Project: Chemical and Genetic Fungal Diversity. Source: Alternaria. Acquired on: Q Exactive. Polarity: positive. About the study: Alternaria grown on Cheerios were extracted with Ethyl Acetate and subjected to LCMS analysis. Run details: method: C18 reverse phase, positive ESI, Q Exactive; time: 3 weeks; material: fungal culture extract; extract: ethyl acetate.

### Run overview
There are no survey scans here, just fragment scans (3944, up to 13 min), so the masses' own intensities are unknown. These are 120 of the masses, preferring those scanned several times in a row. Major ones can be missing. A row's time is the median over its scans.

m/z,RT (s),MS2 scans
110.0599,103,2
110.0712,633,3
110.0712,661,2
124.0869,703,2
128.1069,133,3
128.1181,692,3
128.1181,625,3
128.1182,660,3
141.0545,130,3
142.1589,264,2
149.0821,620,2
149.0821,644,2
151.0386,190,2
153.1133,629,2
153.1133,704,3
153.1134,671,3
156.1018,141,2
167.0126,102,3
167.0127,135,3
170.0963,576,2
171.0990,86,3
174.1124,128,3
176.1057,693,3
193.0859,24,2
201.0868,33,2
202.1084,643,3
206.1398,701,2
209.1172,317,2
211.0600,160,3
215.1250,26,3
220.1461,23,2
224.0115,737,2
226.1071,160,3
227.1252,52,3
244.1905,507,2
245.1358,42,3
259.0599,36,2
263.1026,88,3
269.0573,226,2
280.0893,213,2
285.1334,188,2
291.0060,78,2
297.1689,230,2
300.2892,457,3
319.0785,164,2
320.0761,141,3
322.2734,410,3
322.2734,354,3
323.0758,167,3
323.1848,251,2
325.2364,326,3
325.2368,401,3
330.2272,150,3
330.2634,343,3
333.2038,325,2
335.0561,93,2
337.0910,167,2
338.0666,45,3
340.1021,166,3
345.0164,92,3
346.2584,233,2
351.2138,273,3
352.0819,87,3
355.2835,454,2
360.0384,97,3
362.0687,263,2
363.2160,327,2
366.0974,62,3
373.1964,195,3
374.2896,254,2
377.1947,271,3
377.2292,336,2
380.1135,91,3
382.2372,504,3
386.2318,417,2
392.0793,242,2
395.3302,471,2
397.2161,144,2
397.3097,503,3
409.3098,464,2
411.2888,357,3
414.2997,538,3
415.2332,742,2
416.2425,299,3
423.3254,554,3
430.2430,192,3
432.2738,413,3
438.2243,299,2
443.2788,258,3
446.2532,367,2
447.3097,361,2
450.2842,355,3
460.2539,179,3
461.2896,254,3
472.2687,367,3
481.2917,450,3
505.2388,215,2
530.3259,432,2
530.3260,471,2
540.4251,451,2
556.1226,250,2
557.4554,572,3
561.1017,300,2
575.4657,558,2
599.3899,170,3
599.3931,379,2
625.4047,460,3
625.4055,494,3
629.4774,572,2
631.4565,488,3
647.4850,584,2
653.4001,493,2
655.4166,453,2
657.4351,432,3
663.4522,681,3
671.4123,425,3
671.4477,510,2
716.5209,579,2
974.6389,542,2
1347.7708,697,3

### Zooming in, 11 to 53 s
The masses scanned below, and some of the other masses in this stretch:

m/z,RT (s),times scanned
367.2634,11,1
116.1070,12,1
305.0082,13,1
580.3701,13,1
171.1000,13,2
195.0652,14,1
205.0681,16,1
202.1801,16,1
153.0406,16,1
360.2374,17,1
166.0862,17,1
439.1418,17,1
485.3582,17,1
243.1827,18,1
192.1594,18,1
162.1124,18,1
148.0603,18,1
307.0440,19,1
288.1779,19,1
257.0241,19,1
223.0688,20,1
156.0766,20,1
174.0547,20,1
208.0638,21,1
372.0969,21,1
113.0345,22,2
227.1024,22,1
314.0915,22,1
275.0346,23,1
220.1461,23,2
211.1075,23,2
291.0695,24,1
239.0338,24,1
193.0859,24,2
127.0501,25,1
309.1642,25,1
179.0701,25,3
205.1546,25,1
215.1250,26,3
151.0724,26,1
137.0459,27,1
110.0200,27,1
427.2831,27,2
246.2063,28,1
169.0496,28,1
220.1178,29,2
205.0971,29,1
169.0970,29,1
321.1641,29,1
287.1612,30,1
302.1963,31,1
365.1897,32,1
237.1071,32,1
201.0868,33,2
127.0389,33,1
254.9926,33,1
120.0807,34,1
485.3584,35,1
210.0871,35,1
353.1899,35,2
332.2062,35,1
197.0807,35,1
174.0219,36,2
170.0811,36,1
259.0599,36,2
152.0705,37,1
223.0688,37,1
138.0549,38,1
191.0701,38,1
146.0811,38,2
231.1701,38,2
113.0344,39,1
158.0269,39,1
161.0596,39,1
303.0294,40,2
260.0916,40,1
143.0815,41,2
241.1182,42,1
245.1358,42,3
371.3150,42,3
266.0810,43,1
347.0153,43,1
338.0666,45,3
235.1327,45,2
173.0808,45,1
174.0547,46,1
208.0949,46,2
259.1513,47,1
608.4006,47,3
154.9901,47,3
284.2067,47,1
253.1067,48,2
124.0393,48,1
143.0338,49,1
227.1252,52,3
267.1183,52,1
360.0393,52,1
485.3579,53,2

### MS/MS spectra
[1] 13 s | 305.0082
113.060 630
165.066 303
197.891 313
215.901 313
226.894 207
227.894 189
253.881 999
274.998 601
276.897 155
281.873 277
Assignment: Reads as inorganic or metal-containing ion.

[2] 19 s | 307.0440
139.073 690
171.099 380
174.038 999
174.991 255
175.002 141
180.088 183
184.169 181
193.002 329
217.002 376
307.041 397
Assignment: Losses from the precursor: C5H8O4 to 175.002.

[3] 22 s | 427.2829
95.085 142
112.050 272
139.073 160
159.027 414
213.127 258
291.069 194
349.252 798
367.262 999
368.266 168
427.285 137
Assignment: The ion is C27H39O4+.
Peak formulas, by exact mass: m/z 95.085 C7H11+ | m/z 213.127 C15H17O+ | m/z 349.252 C25H33O+ (loss of C2H6O3) | m/z 367.262 C25H35O2+ (loss of C2H4O2) | m/z 427.285 C27H39O4+ (precursor)

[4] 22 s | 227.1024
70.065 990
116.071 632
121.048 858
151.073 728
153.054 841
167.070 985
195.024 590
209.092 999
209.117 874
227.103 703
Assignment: The ion is C10H15N2O4+. Class: Carboxylic acids and derivatives.
Structure candidates for C10H14N2O4 [M+H]+, most likely first: Carbidopa, CC(Cc1ccc(O)c(O)c1)(NN)C(=O)O 10% | Proxibarbal, C=CCC1(CC(C)O)C(=O)NC(=O)NC1=O 5% | Cyclo(Pro-Glu), O=C(O)CCC1NC(=O)C2CCCN2C1=O 5% | not listed 80%
Peak formulas, by exact mass: m/z 70.065 C4H8N+ (loss of C6H7NO4) | m/z 116.071 C5H10NO2+ (loss of C5H5NO2) | m/z 153.054 C8H9O3+ (loss of C2H6N2O) | m/z 167.070 C9H11O3+ (loss of CH4N2O) | m/z 209.092 C10H13N2O3+ (loss of H2O) | m/z 227.103 C10H15N2O4+ (precursor)

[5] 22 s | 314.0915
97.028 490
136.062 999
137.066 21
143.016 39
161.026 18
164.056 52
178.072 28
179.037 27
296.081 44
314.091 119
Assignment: C11H15N5O4S, seen as [M+H]+. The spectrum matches 5'-Deoxy-5'-(methylsulfinyl)adenosine, CS(=O)CC1OC(n2cnc3c(N)ncnc32)C(O)C1O (MSI level 2). Compound class: Nucleosides, nucleotides, and analogues > 5'-deoxyribonucleosides.
Peak formulas, by exact mass: m/z 97.028 C5H5O2+ | m/z 136.062 C5H6N5+ protonated adenine | m/z 143.016 C6H7O2S+ (loss of C5H9N5O2) | m/z 164.056 C6H6N5O+ (loss of C5H10O3S) | m/z 178.072 C7H8N5O+ (loss of C4H8O3S) | m/z 314.091 C11H16N5O4S+ (precursor)

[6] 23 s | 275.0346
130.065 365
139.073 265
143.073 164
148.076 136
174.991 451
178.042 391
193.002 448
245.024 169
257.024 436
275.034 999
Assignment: Ion formula probably C11H13Cl2N2O2+.
Peak formulas, by exact mass: m/z 130.065 C9H8N+ (loss of C2H5Cl2NO2) | m/z 143.073 C10H9N+• | m/z 148.076 C9H10NO+ (loss of C2H3Cl2NO) | m/z 178.042 C10H9ClN+ (loss of CH4ClNO2) | m/z 245.024 C10H11Cl2N2O+ (loss of CH2O) | m/z 257.024 C11H11Cl2N2O+ (loss of H2O) | m/z 275.034 C11H13Cl2N2O2+ (precursor)

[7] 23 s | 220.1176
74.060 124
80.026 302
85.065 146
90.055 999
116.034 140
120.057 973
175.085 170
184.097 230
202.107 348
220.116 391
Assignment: [M+H]+ of C9H17NO5. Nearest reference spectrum pantothenic acid, CC(C)(CO)C(O)C(=O)NCCC(=O)O; the fit is partial, so an isomer is as likely. Belongs to Organooxygen compounds.
Peak formulas, by exact mass: m/z 85.065 C5H9O+ (loss of C4H9NO4) | m/z 90.055 C3H8NO2+ (loss of C6H10O3) | m/z 116.034 C4H6NO3+ (loss of C5H12O2) | m/z 184.097 C9H14NO3+ (loss of 2 H2O) | m/z 202.107 C9H16NO4+ (loss of H2O) | m/z 220.116 C9H18NO5+ (precursor)

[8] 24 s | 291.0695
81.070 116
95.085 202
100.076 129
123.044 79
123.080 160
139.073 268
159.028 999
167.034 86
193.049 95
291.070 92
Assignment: Tentatively Inosine, O=c1nc[nH]c2c1ncn2C1OC(CO)C(O)C1O (C10H12N4O5, [M+Na]+).
Structure candidates for C10H12N4O5 [M+Na]+, most likely first: Inosine, O=c1nc[nH]c2c1ncn2C1OC(CO)C(O)C1O 58% | not listed 42%
Peak formulas, by exact mass: m/z 81.070 C6H9+ | m/z 95.085 C7H11+ (loss of C3HN4NaO5) | m/z 100.076 C5H10NO+ (loss of C5H2N3NaO4) | m/z 123.044 C7H7O2+ (loss of C3H5N4NaO3) | m/z 123.080 C8H11O+ (loss of C2HN4NaO4) | m/z 159.028 C5H4N4NaO+ (loss of C5H8O4) | m/z 167.034 C8H7O4+ (loss of C2H5N4NaO) | m/z 291.070 C10H12N4NaO5+ (precursor)

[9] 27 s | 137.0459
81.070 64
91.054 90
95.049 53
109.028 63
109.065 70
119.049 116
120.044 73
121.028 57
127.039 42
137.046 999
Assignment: Ion formula probably C5H5N4O+. A better scan would help confirm this.

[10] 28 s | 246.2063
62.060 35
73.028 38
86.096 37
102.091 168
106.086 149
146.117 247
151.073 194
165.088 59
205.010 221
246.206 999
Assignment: The ion is C13H28NO3+.
Peak formulas, by exact mass: m/z 62.060 C2H8NO+ (loss of C11H20O2) | m/z 73.028 C3H5O2+ (loss of C10H23NO) | m/z 86.096 C5H12N+ (loss of C8H16O3) | m/z 102.091 C5H12NO+ (loss of C8H16O2) | m/z 106.086 C4H12NO2+ (loss of C9H16O) | m/z 146.117 C7H16NO2+ (loss of C6H12O) | m/z 246.206 C13H28NO3+ (precursor)

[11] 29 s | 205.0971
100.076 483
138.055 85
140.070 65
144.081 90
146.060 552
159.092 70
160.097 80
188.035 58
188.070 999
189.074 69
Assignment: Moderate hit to Tryptophan, NC(Cc1c[nH]c2ccccc12)C(=O)O; C11H12N2O2 as [M+H]+. The formula is firmer than the structure. Ambiguous: O=C(O)CNCc1c[nH]c2ccccc12 fits too. Compound class: Organoheterocyclic compounds / Indoles and derivatives.
Peak formulas, by exact mass: m/z 144.081 C10H10N+ (loss of CH3NO2) | m/z 146.060 C9H8NO+ (loss of C2H5NO) | m/z 159.092 C10H11N2+ (loss of CH2O2) | m/z 188.070 C11H10NO2+ (loss of NH3)

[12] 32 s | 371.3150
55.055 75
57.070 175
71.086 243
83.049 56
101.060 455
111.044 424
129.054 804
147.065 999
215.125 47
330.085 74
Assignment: Level 3: C22H42O4 | [M+H]+ | Di(2-ethylhexyl) adipate or isomer | CCCCC(CC)COC(=O)CCCCC(=O)OCC(CC)CCCC. Compound class: Lipids and lipid-like molecules > Fatty Acyls.
Peak formulas, by exact mass: m/z 55.055 C4H7+ | m/z 57.070 C4H9+ | m/z 71.086 C5H11+ | m/z 101.060 C5H9O2+ | m/z 111.044 C6H7O2+ | m/z 129.054 C6H9O3+ | m/z 147.065 C6H11O4+

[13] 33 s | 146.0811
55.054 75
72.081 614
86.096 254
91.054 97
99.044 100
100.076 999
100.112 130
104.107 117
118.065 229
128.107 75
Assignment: C6H12NO3+; most likely C6H11NO3 as [M+H]+. No structure assigned. Class: Carboxylic acids and derivatives.
Structure candidates for C6H11NO3 [M+H]+, most likely first: 2-formamido-3-methylbutanoic acid, CC(C)C(NC=O)C(=O)O 48% | not listed 52%
Peak formulas, by exact mass: m/z 55.054 C4H7+ (loss of C2H5NO3) | m/z 72.081 C4H10N+ (loss of C2H2O3) | m/z 99.044 C5H7O2+ (loss of CH5NO) | m/z 100.076 C5H10NO+ (loss of CH2O2)

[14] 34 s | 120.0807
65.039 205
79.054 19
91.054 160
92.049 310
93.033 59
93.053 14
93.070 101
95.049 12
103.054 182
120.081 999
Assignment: The ion is C8H10N+.
Peak formulas, by exact mass: m/z 65.039 C5H5+ (loss of C3H5N) | m/z 79.054 C6H7+ (loss of C2H3N) | m/z 91.054 C7H7+ (loss of CH3N) | m/z 92.049 C6H6N+ (loss of C2H4) | m/z 93.070 C7H9+ (loss of HCN) | m/z 103.054 C8H7+ (loss of NH3) | m/z 120.081 C8H10N+ (precursor)

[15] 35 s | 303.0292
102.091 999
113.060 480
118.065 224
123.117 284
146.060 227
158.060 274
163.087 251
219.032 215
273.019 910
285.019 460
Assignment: C12H13Cl2N2O3+; most likely C12H12Cl2N2O3 as [M+H]+. No structure assigned.
Peak formulas, by exact mass: m/z 113.060 C6H9O2+ (loss of C6H4Cl2N2O) | m/z 118.065 C8H8N+ (loss of C4H5Cl2NO3) | m/z 146.060 C9H8NO+ (loss of C3H5Cl2NO2) | m/z 158.060 C10H8NO+ (loss of C2H5Cl2NO2) | m/z 163.087 C9H11N2O+ (loss of C3H2Cl2O2) | m/z 219.032 C11H8ClN2O+ | m/z 273.019 C11H11Cl2N2O2+ (loss of CH2O) | m/z 285.019 C12H11Cl2N2O2+ (loss of H2O)

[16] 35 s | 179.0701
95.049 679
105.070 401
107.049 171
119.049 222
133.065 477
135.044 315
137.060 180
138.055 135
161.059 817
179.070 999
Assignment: C10H11O3+; most likely C10H10O3 as [M+H]+. No structure assigned.
Peak formulas, by exact mass: m/z 95.049 C6H7O+ (loss of C4H4O2) | m/z 105.070 C8H9+ (loss of C2H2O3) | m/z 107.049 C7H7O+ (loss of C3H4O2) | m/z 119.049 C8H7O+ (loss of C2H4O2) | m/z 133.065 C9H9O+ (loss of CH2O2) | m/z 135.044 C8H7O2+ (loss of C2H4O) | m/z 137.060 C8H9O2+ (loss of C2H2O) | m/z 161.059 C10H9O2+ (loss of H2O) | m/z 179.070 C10H11O3+ (precursor)

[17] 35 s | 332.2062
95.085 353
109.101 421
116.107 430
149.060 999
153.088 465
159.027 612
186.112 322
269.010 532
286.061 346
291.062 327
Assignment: Ion formula probably C16H30NO6+.
Peak formulas, by exact mass: m/z 95.085 C7H11+ | m/z 109.101 C8H13+ | m/z 149.060 C9H9O2+ | m/z 186.112 C9H16NO3+ (loss of C7H14O3)

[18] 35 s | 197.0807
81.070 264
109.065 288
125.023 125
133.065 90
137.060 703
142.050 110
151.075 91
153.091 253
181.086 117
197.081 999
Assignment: The ion is C10H13O4+.
Peak formulas, by exact mass: m/z 81.070 C6H9+ (loss of C4H4O4) | m/z 109.065 C7H9O+ (loss of C3H4O3) | m/z 125.023 C6H5O3+ (loss of C4H8O) | m/z 133.065 C9H9O+ (loss of CH2O2 + H2O) | m/z 137.060 C8H9O2+ (loss of C2H4O2) | m/z 151.075 C9H11O2+ (loss of CH2O2) | m/z 153.091 C9H13O2+ (loss of CO2) | m/z 197.081 C10H13O4+ (precursor)

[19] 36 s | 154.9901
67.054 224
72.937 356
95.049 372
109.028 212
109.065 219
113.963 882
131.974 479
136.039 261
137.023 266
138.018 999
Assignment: Reads as iron adduct ion (FeC4H7N2O+).

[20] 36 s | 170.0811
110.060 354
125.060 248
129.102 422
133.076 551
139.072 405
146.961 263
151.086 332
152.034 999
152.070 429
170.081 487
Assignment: The ion is C8H12NO3+.

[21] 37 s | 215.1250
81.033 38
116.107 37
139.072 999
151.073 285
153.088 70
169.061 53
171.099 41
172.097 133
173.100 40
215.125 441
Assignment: Tentatively 2-N,4-N-bis(methoxymethyl)-1,3,5-triazine-2,4,6-triamine, COCNc1nc(N)nc(NCOC)n1 (C7H14N6O2, [M+H]+). Class: Triazines.
Structure candidates for C7H14N6O2 [M+H]+, most likely first: 2-N,4-N-bis(methoxymethyl)-1,3,5-triazine-2,4,6-triamine, COCNc1nc(N)nc(NCOC)n1 66% | 2-N,2-N-bis(methoxymethyl)-1,3,5-triazine-2,4,6-triamine, COCN(COC)c1nc(N)nc(N)n1 10% | not listed 24%

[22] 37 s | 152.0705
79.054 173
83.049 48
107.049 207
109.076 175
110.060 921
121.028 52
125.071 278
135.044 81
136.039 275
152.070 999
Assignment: The ion is C8H10NO2+.
Structure candidates for C8H9NO2 [M+H]+, most likely first: Acetaminophen, CC(=O)Nc1ccc(O)cc1 18% | 1-(4-amino-2-hydroxyphenyl)ethanone, CC(=O)c1ccc(N)cc1O 5% | 3-Acetamidophenol, CC(=O)Nc1cccc(O)c1 4% | not listed 73%
Peak formulas, by exact mass: m/z 79.054 C6H7+ (loss of C2H3NO2) | m/z 83.049 C5H7O+ (loss of C3H3NO) | m/z 107.049 C7H7O+ (loss of CH3NO) | m/z 110.060 C6H8NO+ (loss of C2H2O) | m/z 121.028 C7H5O2+ (loss of CH5N) | m/z 135.044 C8H7O2+ (loss of NH3) | m/z 136.039 C7H6NO2+ (loss of CH4) | m/z 152.070 C8H10NO2+ (precursor)

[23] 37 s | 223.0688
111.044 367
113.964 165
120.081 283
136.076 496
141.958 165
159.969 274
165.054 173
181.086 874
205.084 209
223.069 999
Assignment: The ion is C8H12N2NaO4+. This ion alone may not settle the call.

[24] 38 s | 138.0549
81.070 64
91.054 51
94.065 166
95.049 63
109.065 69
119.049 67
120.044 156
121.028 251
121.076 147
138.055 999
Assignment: The ion is C7H8NO2+.
Peak formulas, by exact mass: m/z 94.065 C6H8N+ (loss of CO2) | m/z 95.049 C6H7O+ (loss of HNCO) | m/z 120.044 C7H6NO+ (loss of H2O) | m/z 121.028 C7H5O2+ (loss of NH3) | m/z 138.055 C7H8NO2+ (precursor)

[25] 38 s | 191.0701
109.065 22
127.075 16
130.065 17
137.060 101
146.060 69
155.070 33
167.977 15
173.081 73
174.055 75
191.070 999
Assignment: Ion formula probably C11H11O3+. Possibly formed in the source.

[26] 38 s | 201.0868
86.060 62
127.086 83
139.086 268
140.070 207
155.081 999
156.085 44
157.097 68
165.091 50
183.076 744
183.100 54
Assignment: C8H13N2O4+; most likely C8H12N2O4 as [M+H]+. No structure assigned.
Peak formulas, by exact mass: m/z 86.060 C4H8NO+ (loss of C4H5NO3) | m/z 127.086 C6H11N2O+ (loss of C2H2O3) | m/z 139.086 C7H11N2O+ (loss of CH2O3) | m/z 140.070 C7H10NO2+ (loss of CH3NO2) | m/z 155.081 C7H11N2O2+ (loss of CH2O2) | m/z 157.097 C7H13N2O2+ (loss of CO2) | m/z 183.076 C8H11N2O3+ (loss of H2O)

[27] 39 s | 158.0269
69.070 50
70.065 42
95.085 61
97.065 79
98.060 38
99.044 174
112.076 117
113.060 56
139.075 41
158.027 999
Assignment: Ion formula probably C6H8NO2S+. The call may need more than this one scan.

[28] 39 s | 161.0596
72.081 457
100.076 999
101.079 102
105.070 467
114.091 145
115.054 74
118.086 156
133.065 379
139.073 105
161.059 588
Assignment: The ion is C10H9O2+. Possibly formed in the source. Much of the strong signal is not assigned to this ion.

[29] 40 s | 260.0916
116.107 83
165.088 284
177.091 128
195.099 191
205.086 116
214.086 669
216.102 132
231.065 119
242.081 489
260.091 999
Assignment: C14H14NO4+; most likely C14H13NO4 as [M+H]+. No structure assigned.
Peak formulas, by exact mass: m/z 177.091 C11H13O2+ (loss of C3HNO2) | m/z 205.086 C12H13O3+ (loss of C2HNO) | m/z 214.086 C13H12NO2+ (loss of CH2O2) | m/z 216.102 C13H14NO2+ (loss of CO2) | m/z 231.065 C13H11O4+ (loss of CH3N) | m/z 242.081 C14H12NO3+ (loss of H2O) | m/z 260.091 C14H14NO4+ (precursor)

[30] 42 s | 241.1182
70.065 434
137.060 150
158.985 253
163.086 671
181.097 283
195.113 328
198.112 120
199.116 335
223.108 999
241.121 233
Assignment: The ion is C11H17N2O4+.
Peak formulas, by exact mass: m/z 70.065 C4H8N+ (loss of C7H9NO4) | m/z 137.060 C8H9O2+ (loss of C3H8N2O2) | m/z 163.086 C9H11N2O+ (loss of C2H6O3) | m/z 181.097 C9H13N2O2+ (loss of C2H4O2) | m/z 195.113 C10H15N2O2+ (loss of CH2O2) | m/z 198.112 C10H16NO3+ (loss of HNCO) | m/z 223.108 C11H15N2O3+ (loss of H2O) | m/z 241.121 C11H17N2O4+ (precursor)

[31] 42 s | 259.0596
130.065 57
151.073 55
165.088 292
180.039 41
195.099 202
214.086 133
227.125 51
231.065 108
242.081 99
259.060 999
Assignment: The ion is C14H11O5+. A better scan would help confirm this.

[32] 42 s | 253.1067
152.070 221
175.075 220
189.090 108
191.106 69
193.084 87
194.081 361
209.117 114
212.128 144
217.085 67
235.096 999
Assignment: C13H17O5+; most likely C13H16O5 as [M+H]+. No structure assigned.
Peak formulas, by exact mass: m/z 175.075 C11H11O2+ (loss of C2H6O3) | m/z 189.090 C12H13O2+ (loss of CH2O2 + H2O) | m/z 191.106 C12H15O2+ (loss of CH2O3) | m/z 209.117 C12H17O3+ (loss of CO2) | m/z 217.085 C13H13O3+ (loss of 2 H2O) | m/z 235.096 C13H15O4+ (loss of H2O)

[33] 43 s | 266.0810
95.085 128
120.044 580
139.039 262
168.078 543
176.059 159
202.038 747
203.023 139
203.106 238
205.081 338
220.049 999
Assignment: No confident match or formula.

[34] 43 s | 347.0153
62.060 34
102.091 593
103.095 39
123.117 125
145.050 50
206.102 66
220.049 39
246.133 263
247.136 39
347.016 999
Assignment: By mass alone: 145.050 C6H9O4+, 123.117 C9H15+, 102.091 C5H12NO+, 62.060 C2H8NO+.

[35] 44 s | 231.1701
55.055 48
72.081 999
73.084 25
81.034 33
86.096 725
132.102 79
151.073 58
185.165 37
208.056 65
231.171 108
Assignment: C11H23N2O3+; most likely C11H22N2O3 as [M+H]+. No structure assigned. Class: Carboxylic acids and derivatives.
Structure candidates for C11H22N2O3 [M+H]+, most likely first: Valylleucine, CC(C)CC(NC(=O)C(N)C(C)C)C(=O)O 14% | ValylIsoleucine, CCC(C)C(NC(=O)C(N)C(C)C)C(=O)O 6% | not listed 80%
Peak formulas, by exact mass: m/z 55.055 C4H7+ (loss of C7H16N2O3) | m/z 72.081 C4H10N+ (loss of C7H13NO3) | m/z 86.096 C5H12N+ (loss of C6H11NO3) | m/z 132.102 C6H14NO2+ (loss of C5H9NO) | m/z 231.171 C11H23N2O3+ (precursor)

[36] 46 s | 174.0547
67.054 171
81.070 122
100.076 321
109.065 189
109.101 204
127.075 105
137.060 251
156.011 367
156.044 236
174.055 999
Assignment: C10H8NO2+; most likely C10H7NO2 as [M+H]+. No structure assigned.

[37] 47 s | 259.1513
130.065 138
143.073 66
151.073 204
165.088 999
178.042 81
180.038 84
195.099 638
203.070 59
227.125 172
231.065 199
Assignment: C9H19N6O3+; most likely C9H18N6O3 as [M+H]+. No structure assigned.
Structure candidates for C9H18N6O3 [M+H]+, most likely first: COCNc1nc(NCOC)nc(NCOC)n1 45% | COCNc1nc(N)nc(N(COC)COC)n1 24% | not listed 31%
Peak formulas, by exact mass: m/z 165.088 C6H9N6+ | m/z 195.099 C7H11N6O+ | m/z 227.125 C8H15N6O2+ (loss of CH4O)

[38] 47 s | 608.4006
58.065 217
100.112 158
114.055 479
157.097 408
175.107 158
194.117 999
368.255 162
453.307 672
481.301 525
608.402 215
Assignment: C31H54N5O7+; most likely C31H53N5O7 as [M+H]+. No structure assigned. Class: Peptidomimetics.
Structure candidates for C31H53N5O7 [M+H]+, most likely first: CCC(C)C1NC(=O)C2CCCN2C(=O)C(C(C)CC)OC(=O)CCNC(=O)C(C)N(C)C(=O)C(C(C)CC)N(C)C1=O 7% | CCC(C)C1N=C(O)C2CCCN2C(=O)C(CC(C)C)OC(=O)CCN=C(O)C(C)N(C)C(=O)C(C(C)CC)N(C)C1=O 6% | not listed 87%
Peak formulas, by exact mass: m/z 58.065 C3H8N+ | m/z 100.112 C6H14N+ | m/z 114.055 C5H8NO2+ | m/z 157.097 C7H13N2O2+ | m/z 175.107 C7H15N2O3+ | m/z 194.117 C11H16NO2+ | m/z 368.255 C19H34N3O4+ | m/z 453.307 C23H41N4O5+ (loss of C8H13NO2) | m/z 481.301 C24H41N4O6+ (loss of C7H13NO) | m/z 608.402 C31H54N5O7+ (precursor)

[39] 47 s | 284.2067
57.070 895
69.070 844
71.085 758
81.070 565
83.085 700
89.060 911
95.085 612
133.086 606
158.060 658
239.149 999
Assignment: C12H30NO6+; most likely C12H26O6 as [M+NH4]+. No structure assigned.
Structure candidates for C12H26O6 [M+NH4]+, most likely first: 3,6,9,12,15-Pentaoxaheptadecan-1-ol, CCOCCOCCOCCOCCOCCO 10% | not listed 90%
Peak formulas, by exact mass: m/z 57.070 C4H9+ | m/z 69.070 C5H9+ | m/z 71.085 C5H11+ | m/z 81.070 C6H9+ | m/z 83.085 C6H11+ | m/z 89.060 C4H9O2+ | m/z 95.085 C7H11+ | m/z 133.086 C6H13O3+ | m/z 239.149 C10H23O6+ (loss of C2H7N)

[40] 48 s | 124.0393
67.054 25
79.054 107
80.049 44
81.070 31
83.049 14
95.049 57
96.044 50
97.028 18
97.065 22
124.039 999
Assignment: The ion is C6H6NO2+. A better scan would help confirm this.

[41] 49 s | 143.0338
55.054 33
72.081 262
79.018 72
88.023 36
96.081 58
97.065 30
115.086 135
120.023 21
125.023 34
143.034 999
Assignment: C6H7O4+; most likely C6H6O4 as [M+H]+. No structure assigned.

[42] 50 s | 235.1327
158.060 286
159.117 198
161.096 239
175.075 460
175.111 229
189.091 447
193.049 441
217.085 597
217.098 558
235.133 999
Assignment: The ion is C14H19O3+.
Peak formulas, by exact mass: m/z 159.117 C12H15+ (loss of C2H4O3) | m/z 161.096 C11H13O+ (loss of C3H6O2) | m/z 175.075 C11H11O2+ (loss of C3H8O) | m/z 175.111 C12H15O+ (loss of C2H4O2) | m/z 189.091 C12H13O2+ (loss of C2H6O) | m/z 235.133 C14H19O3+ (precursor)

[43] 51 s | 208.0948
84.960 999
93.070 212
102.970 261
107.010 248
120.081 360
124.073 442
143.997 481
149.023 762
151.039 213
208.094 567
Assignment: Ion formula probably C9H15NNaO3+. This ion alone may not settle the call.

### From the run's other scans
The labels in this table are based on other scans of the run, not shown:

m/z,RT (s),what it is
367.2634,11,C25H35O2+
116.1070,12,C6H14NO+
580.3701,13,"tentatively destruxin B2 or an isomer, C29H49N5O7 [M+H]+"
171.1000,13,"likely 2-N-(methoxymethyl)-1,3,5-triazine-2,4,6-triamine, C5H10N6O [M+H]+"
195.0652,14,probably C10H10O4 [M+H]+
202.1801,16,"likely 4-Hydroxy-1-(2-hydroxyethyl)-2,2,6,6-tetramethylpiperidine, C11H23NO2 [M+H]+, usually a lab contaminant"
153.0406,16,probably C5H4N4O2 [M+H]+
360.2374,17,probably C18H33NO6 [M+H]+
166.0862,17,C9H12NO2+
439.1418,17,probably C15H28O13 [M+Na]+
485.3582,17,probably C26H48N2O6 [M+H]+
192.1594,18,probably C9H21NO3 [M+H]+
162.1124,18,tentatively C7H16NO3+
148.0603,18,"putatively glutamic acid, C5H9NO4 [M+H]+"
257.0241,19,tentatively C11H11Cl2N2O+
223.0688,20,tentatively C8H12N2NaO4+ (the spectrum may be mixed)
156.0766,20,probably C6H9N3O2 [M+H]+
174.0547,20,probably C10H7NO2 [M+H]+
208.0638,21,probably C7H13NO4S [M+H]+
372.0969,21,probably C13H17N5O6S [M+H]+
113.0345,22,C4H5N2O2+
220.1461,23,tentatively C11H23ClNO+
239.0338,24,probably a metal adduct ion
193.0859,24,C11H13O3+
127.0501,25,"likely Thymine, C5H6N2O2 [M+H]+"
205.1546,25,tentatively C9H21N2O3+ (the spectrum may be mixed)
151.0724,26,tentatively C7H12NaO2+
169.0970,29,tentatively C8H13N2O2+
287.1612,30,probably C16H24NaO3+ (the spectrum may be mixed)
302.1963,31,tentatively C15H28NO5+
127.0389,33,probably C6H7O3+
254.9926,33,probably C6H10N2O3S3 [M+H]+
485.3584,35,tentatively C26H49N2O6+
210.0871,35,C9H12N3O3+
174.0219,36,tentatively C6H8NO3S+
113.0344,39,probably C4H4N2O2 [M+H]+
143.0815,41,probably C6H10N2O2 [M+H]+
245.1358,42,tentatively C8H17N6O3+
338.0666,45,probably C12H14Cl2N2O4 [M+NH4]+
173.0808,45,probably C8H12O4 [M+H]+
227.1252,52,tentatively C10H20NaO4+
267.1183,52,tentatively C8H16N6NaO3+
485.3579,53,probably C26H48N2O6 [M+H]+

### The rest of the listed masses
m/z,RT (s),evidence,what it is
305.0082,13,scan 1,probably an inorganic or metal-containing ion
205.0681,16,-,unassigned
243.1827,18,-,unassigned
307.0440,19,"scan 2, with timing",probably [M+K]+ of the molecule that gives 291.0695 (tentatively Inosine)
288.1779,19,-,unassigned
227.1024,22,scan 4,C10H15N2O4+
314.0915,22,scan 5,"putatively 5'-Deoxy-5'-(methylsulfinyl)adenosine, C11H15N5O4S [M+H]+"
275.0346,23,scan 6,tentatively C11H13Cl2N2O2+
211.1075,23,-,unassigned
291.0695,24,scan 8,"tentatively Inosine, C10H12N4O5 [M+Na]+"
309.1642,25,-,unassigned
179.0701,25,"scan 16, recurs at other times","probably C10H10O3 [M+H]+ (perhaps background, or a peak's tail)"
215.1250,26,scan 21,"tentatively 2-N,4-N-bis(methoxymethyl)-1,3,5-triazine-2,4,6-triamine, C7H14N6O2 [M+H]+, usually a lab contaminant"
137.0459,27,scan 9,tentatively C5H5N4O+
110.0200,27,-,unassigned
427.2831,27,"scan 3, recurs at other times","C27H39O4+ (perhaps background, or a peak's tail)"
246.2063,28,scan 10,C13H28NO3+
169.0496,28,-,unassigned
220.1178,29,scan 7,"tentatively pantothenic acid or an isomer, C9H17NO5 [M+H]+"
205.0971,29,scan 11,"tentatively Tryptophan or an isomer, C11H12N2O2 [M+H]+"
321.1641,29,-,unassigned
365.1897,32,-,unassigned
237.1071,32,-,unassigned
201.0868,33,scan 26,probably C8H12N2O4 [M+H]+
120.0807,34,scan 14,C8H10N+
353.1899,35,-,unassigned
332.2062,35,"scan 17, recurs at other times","tentatively C16H30NO6+ (perhaps background, or a peak's tail)"
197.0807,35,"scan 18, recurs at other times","C10H13O4+ (perhaps background, or a peak's tail)"
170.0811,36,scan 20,probably C8H12NO3+
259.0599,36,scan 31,probably C14H11O5+
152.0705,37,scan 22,C8H10NO2+
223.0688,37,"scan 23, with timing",probably [M+Na]+ of the molecule that gives 201.0868 (C8H12N2O4)
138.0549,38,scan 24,C7H8NO2+
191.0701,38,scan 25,tentatively C11H11O3+
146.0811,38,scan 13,probably C6H11NO3 [M+H]+
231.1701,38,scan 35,probably C11H22N2O3 [M+H]+
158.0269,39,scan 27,tentatively C6H8NO2S+
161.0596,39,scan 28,probably C10H9O2+ (the spectrum may be mixed)
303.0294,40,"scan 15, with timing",probably [M+H-H2O]+ of the molecule that gives 338.0666 (C12H14Cl2N2O4)
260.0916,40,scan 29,probably C14H13NO4 [M+H]+
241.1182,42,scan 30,C11H17N2O4+
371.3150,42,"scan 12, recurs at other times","tentatively Di(2-ethylhexyl) adipate or an isomer, C22H42O4 [M+H]+, usually a lab contaminant (perhaps background, or a peak's tail)"
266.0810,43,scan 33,unassigned
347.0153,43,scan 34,unassigned
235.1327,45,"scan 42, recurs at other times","C14H19O3+ (perhaps background, or a peak's tail)"
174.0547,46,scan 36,probably C10H7NO2 [M+H]+
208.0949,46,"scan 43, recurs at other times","tentatively C9H15NNaO3+ (perhaps background, or a peak's tail)"
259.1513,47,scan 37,probably C9H18N6O3 [M+H]+
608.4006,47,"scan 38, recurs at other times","probably C31H53N5O7 [M+H]+ (perhaps background, or a peak's tail)"
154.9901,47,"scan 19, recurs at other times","probably an iron adduct ion (perhaps background, or a peak's tail)"
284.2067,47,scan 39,probably C12H26O6 [M+NH4]+
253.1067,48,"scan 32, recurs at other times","probably C13H16O5 [M+H]+ (perhaps background, or a peak's tail)"
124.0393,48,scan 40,probably C6H6NO2+
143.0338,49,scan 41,probably C6H6O4 [M+H]+
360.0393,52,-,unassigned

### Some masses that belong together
- At 24 s, 2 masses probably come from one molecule, tentatively Inosine (C10H12N4O5): 291.0695 [M+Na]+ and 307.0440 [M+K]+.
- At 33 s, 2 masses probably come from one molecule, C8H12N2O4: 201.0868 [M+H]+ and 223.0688 [M+Na]+.
- At 45 s, 2 masses probably come from one molecule, C12H14Cl2N2O4: 338.0666 [M+NH4]+ and 303.0294 [M+H-H2O]+.